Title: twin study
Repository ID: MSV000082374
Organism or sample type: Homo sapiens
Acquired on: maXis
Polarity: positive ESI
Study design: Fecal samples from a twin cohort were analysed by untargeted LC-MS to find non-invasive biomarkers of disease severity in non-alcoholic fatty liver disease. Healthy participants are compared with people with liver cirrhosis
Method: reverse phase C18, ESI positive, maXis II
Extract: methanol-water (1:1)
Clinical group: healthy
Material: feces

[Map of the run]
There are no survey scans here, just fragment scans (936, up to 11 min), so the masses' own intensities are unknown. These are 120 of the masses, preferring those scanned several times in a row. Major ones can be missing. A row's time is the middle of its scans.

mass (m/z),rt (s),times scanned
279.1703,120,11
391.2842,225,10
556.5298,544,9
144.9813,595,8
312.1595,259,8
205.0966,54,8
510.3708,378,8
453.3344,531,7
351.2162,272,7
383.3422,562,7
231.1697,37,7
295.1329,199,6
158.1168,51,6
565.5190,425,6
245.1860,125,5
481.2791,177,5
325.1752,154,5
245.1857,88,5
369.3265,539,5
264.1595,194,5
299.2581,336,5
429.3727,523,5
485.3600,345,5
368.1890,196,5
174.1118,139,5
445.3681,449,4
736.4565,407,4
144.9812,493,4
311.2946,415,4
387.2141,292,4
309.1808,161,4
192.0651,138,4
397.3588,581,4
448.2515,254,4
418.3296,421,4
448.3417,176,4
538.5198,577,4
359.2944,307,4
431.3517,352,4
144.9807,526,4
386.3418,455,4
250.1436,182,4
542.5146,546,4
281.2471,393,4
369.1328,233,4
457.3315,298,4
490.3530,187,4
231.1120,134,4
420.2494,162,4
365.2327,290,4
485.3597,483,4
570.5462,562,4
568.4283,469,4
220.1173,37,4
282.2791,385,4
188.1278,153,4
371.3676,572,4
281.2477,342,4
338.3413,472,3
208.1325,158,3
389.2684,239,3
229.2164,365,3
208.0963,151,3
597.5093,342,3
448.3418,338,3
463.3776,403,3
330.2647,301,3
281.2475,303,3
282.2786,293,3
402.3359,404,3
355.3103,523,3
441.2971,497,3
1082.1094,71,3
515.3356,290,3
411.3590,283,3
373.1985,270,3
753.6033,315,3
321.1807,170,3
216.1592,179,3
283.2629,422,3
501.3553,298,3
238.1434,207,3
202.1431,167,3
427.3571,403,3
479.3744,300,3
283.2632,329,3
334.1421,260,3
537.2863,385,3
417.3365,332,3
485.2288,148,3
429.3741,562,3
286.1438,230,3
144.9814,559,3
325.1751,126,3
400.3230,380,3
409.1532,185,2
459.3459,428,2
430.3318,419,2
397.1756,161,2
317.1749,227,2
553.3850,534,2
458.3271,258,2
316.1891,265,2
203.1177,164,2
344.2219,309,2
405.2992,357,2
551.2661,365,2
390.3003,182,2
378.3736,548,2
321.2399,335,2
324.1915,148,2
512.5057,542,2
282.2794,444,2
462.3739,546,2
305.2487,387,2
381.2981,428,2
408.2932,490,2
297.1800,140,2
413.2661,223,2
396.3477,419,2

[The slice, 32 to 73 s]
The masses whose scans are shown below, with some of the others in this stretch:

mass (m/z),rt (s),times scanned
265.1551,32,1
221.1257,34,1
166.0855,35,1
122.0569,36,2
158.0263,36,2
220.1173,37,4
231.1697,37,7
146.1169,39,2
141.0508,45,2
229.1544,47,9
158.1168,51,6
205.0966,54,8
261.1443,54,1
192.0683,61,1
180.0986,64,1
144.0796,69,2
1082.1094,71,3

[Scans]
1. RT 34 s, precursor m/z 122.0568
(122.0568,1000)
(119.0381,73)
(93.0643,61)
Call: Tentative composition C5H9NNaO+. May be an in-source fragment.

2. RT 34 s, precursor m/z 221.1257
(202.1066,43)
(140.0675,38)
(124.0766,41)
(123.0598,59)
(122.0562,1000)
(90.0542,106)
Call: Assigned product ions: 122.0562 C5H9NNaO+, 90.0542 C3H8NO2+. Composition C10H18N2NaO2+; not identified further. Confidence 0.92.

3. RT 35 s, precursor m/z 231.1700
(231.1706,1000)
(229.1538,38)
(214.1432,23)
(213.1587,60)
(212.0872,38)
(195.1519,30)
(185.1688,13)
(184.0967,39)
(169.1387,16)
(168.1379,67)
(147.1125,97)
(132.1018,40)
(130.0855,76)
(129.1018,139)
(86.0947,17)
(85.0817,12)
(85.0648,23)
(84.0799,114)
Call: Fragment formulas: 147.1125 C6H15N2O2+, 130.0855 C6H12NO2+, 129.1018 C6H13N2O+, 84.0799 C5H10N+. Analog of C4:0 N-Acyl Lysine (CCCC(=O)NCCCCC(N)C(=O)O); mass difference +14.0157, +CH2. That gives C11H22N2O3 ([M+H]+). The scaffold is a hypothesis.

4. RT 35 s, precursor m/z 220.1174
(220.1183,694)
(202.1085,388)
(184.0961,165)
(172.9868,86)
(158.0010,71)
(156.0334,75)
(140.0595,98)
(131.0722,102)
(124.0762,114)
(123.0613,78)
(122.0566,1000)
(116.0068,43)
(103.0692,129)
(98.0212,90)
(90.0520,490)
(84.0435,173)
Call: Losses from the precursor: 2 H2O to 184.0961. Tentatively pantothenic acid, CC(C)(CO)C(O)C(=O)NCCC(=O)O (C9H17NO5, [M+H]+). A better scan would help confirm this. Confidence 0.52.
Chance of each structure for C9H17NO5 [M+H]+:
- 0.52 pantothenic acid, CC(C)(CO)C(O)C(=O)NCCC(=O)O
- 0.48 not listed

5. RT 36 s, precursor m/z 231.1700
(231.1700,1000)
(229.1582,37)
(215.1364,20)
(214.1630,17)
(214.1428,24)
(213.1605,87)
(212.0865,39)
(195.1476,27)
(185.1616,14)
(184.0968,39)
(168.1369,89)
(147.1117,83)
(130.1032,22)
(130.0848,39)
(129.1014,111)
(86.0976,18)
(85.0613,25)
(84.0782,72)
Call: Losses from the precursor: NH3 to 214.1428, 2 H2O to 195.1476. Peaks explained: 168.1369 C10H18NO+, 129.1014 C6H13N2O+. Likely formula C11H22N2O3 ([M+H]+, ion C11H23N2O3+). Confidence 0.86.
Chance of each structure for C11H22N2O3 [M+H]+:
- 0.09 2-amino-6-(pentanoylamino)hexanoic acid, CCCCC(=O)NCCCCC(N)C(=O)O (in silico)
- 0.07 6-amino-2-(3-methylbutanoylamino)hexanoic acid, CC(C)CC(=O)NC(CCCCN)C(=O)O
- 0.03 Lys-C5:0, CCCCC(=O)NC(CCCCN)C(=O)O (in silico)
- 0.81 not listed

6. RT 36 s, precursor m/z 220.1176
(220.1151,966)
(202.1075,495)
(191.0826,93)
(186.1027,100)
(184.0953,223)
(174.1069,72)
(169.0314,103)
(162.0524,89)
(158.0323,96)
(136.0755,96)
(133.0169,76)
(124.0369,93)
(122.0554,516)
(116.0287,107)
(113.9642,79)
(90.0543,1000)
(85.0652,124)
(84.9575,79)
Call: Losses from the precursor: H2O to 202.1075, 2 H2O to 184.0953. Small ions: 90.0543 C3H8NO2+, 85.0652 C5H9O+.

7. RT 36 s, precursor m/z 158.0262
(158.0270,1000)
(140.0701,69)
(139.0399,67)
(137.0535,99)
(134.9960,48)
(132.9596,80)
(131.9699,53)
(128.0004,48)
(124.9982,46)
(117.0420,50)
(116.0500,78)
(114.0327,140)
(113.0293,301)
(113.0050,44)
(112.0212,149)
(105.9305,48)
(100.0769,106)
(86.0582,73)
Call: Losses from the precursor: CH3NO to 113.0050, CH2O2 to 112.0212. Tentative composition C6H8NO2S+. A better scan would help confirm this.

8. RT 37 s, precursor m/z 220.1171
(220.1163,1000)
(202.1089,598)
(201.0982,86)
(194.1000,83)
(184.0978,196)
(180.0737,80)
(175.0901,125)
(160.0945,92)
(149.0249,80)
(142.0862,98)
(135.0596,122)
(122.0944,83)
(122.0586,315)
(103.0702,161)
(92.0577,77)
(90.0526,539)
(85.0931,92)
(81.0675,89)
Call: Losses from the precursor: C2H4O2 to 160.0945. Fragment formulas: 142.0862 C7H12NO2+, 122.0586 C7H8NO+. Composition C9H18NO5+; not identified further.

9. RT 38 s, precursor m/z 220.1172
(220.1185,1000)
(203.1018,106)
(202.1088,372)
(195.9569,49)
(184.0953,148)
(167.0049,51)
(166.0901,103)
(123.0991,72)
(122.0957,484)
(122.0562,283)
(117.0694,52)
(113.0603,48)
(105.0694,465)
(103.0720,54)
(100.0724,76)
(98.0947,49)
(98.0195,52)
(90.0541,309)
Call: Peaks explained: 122.0957 C8H12N+, 105.0694 C8H9+, 90.0541 C3H8NO2+. Composition C9H18NO5+; not identified further. Confidence 0.99.
Chance of each structure for C9H17NO5 [M+H]+:
- 0.36 pantothenic acid, CC(C)(CO)C(O)C(=O)NCCC(=O)O
- 0.13 Hyacinthacine c4, CC1C(O)C(O)C2C(O)C(O)C(CO)N12
- 0.51 not listed

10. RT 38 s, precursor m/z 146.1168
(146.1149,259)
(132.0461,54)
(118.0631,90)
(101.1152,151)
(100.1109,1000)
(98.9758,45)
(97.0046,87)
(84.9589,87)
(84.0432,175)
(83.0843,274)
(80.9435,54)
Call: Losses from the precursor: CH2O2 to 100.1109. Composition C7H16NO2+; not identified further. A better scan would help confirm this. Confidence 0.96.

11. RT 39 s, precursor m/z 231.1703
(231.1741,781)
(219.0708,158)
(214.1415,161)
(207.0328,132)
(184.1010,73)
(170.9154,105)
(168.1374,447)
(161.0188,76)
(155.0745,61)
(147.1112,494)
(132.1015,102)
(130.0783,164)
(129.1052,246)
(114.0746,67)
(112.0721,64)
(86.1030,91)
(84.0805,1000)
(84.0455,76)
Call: Ranked ion formulas (unconfirmed): C11H23N2O3+, score 0.81. Top candidate: [M+H]+ of C11H22N2O3. Under C11H23N2O3+: fragment formulas: 214.1415 C11H20NO3+, 168.1374 C10H18NO+, 147.1112 C6H15N2O2+, 132.1015 C6H14NO2+, 84.0805 C5H10N+. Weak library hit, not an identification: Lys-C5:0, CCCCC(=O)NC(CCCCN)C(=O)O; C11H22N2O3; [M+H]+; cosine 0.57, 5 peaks.

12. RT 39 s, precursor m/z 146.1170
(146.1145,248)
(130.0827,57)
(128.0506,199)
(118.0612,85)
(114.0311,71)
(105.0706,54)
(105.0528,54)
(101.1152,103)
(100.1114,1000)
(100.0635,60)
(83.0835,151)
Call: Losses from the precursor: CH2O2 to 100.1114. Composition C7H16NO2+; not identified further. A better scan would help confirm this. Confidence 0.97.

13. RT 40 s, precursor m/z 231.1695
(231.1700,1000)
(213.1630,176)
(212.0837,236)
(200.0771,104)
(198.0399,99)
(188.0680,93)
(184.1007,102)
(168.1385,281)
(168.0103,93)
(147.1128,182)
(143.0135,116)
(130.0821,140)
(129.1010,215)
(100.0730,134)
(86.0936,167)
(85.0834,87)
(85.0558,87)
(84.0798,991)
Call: Likely formula C11H22N2O3 ([M+H]+, ion C11H23N2O3+). Confidence 0.85.
Chance of each structure for C11H22N2O3 [M+H]+:
- 0.11 Lys-C5:0, CCCCC(=O)NC(CCCCN)C(=O)O (in silico)
- 0.10 6-amino-2-(2-methylbutanoylamino)hexanoic acid, CCC(C)C(=O)NC(CCCCN)C(=O)O
- 0.08 6-amino-2-(3-methylbutanoylamino)hexanoic acid, CC(C)CC(=O)NC(CCCCN)C(=O)O
- 0.71 not listed

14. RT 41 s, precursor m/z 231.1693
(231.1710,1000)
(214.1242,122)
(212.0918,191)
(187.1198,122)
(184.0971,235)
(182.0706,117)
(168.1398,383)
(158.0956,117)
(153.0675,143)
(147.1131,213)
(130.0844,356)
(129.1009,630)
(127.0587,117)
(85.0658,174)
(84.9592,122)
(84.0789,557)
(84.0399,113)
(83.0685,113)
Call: Peaks explained: 147.1131 C6H15N2O2+, 129.1009 C6H13N2O+. Likely formula C11H22N2O3 ([M+H]+, ion C11H23N2O3+).

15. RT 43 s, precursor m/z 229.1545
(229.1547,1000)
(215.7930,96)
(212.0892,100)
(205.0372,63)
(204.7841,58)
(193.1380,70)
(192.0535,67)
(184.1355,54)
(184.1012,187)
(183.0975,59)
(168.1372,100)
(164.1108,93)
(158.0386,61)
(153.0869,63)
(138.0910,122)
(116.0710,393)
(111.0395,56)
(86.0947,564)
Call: Losses from the precursor: C3H9NO2 to 138.0910. Fragments: 168.1372 C10H18NO+, 138.0910 C8H12NO+, 116.0710 C5H10NO2+. Composition C11H21N2O3+; not identified further.

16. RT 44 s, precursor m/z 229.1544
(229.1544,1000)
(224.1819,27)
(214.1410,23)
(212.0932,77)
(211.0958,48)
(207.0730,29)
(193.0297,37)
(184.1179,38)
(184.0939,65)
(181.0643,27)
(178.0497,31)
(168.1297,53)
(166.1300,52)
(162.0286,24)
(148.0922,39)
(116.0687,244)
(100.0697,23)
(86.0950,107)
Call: Likely formula C11H20N2O3 ([M+H]+, ion C11H21N2O3+).

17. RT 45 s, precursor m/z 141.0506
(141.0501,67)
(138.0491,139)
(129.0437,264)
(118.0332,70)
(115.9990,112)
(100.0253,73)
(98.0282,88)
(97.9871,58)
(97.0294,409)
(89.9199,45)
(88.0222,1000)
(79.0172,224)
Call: Unknown.

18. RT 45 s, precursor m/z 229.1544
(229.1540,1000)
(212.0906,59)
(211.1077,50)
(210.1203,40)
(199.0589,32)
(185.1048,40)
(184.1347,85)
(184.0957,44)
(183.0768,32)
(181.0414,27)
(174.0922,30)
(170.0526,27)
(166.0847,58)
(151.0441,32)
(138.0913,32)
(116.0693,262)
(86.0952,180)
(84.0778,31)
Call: Losses from the precursor: C2H7N to 184.0957, C3H9NO2 to 138.0913. Assigned product ions: 116.0693 C5H10NO2+, 86.0952 C5H12N+. Likely formula C11H20N2O3 ([M+H]+, ion C11H21N2O3+). Confidence 0.90.

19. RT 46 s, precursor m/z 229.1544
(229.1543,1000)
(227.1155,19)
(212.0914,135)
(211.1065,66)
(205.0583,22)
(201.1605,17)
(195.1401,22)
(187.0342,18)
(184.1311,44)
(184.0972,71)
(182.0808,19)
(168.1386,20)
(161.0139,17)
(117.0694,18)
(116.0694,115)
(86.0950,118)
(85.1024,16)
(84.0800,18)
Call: Losses from the precursor: C2H7N to 184.0972. Assigned ions: 184.0972 C9H14NO3+, 168.1386 C10H18NO+, 117.0694 C9H9+, 116.0694 C5H10NO2+, 86.0950 C5H12N+, 84.0800 C5H10N+. Tentative composition C11H21N2O3+.

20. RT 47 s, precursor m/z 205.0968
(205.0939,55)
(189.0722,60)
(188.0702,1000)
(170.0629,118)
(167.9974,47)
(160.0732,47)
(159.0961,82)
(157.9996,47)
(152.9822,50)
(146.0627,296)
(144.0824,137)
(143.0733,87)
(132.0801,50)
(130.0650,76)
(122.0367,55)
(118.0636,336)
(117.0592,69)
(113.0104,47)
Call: Losses from the precursor: NH3 to 188.0702. Likely Tryptophan, NC(Cc1c[nH]c2ccccc12)C(=O)O (C11H12N2O2, [M+H]+). A better scan would help confirm this. Confidence 0.81.
Chance of each structure for C11H12N2O2 [M+H]+:
- 0.81 Tryptophan, NC(Cc1c[nH]c2ccccc12)C(=O)O
- 0.19 not listed

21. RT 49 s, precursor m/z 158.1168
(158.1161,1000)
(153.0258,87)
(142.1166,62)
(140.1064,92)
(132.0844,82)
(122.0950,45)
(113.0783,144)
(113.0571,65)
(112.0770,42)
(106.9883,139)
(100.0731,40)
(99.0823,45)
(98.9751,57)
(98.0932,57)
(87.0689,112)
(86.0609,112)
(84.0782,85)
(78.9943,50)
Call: Losses from the precursor: H2O to 140.1064, 2 H2O to 122.0950. Fragments: 140.1064 C8H14NO+, 122.0950 C8H12N+. Tentative composition C8H16NO2+.

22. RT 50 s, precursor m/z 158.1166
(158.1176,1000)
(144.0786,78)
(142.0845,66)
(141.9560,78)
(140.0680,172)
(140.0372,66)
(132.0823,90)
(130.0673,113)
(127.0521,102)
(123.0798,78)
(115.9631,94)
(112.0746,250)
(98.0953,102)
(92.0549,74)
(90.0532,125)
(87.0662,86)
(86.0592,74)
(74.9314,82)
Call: Losses from the precursor: H2O + NH3 to 123.0798, C2H6O to 112.0746, C2H4O2 to 98.0953, C5H8 to 90.0532. Tentative composition C8H16NO2+. A better scan would help confirm this.

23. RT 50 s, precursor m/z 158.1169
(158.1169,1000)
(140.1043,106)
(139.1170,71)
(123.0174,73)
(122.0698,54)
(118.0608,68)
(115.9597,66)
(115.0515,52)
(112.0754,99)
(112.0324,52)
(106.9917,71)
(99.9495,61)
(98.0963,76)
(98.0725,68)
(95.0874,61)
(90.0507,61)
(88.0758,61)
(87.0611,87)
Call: Losses from the precursor: C2H6O to 112.0754, C2H4O2 to 98.0963. Assigned product ions: 112.0754 C6H10NO+, 98.0963 C6H12N+. Tentative composition C8H16NO2+.

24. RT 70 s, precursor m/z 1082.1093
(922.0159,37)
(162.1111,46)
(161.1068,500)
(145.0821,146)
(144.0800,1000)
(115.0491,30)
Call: Small ions: 161.1068 C10H13N2+, 144.0800 C10H10N+.

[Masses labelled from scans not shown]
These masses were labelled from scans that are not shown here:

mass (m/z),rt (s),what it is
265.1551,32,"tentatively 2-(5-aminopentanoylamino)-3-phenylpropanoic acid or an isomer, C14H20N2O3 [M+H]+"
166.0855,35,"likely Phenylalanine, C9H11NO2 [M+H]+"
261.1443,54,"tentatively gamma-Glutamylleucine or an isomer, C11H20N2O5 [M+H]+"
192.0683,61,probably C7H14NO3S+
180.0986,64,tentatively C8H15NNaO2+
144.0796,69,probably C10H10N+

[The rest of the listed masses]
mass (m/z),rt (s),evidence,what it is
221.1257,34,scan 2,C10H18N2NaO2+
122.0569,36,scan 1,tentatively C5H9NNaO+
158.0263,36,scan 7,tentatively C6H8NO2S+
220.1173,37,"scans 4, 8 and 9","tentatively pantothenic acid, C9H17NO5 [M+H]+"
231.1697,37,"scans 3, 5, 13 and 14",probably C11H22N2O3 [M+H]+
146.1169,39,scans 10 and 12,probably C7H16NO2+
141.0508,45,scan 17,no label
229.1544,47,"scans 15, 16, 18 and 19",probably C11H20N2O3 [M+H]+
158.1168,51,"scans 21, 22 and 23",tentatively C8H16NO2+
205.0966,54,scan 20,"likely Tryptophan, C11H12N2O2 [M+H]+"
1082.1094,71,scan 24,no label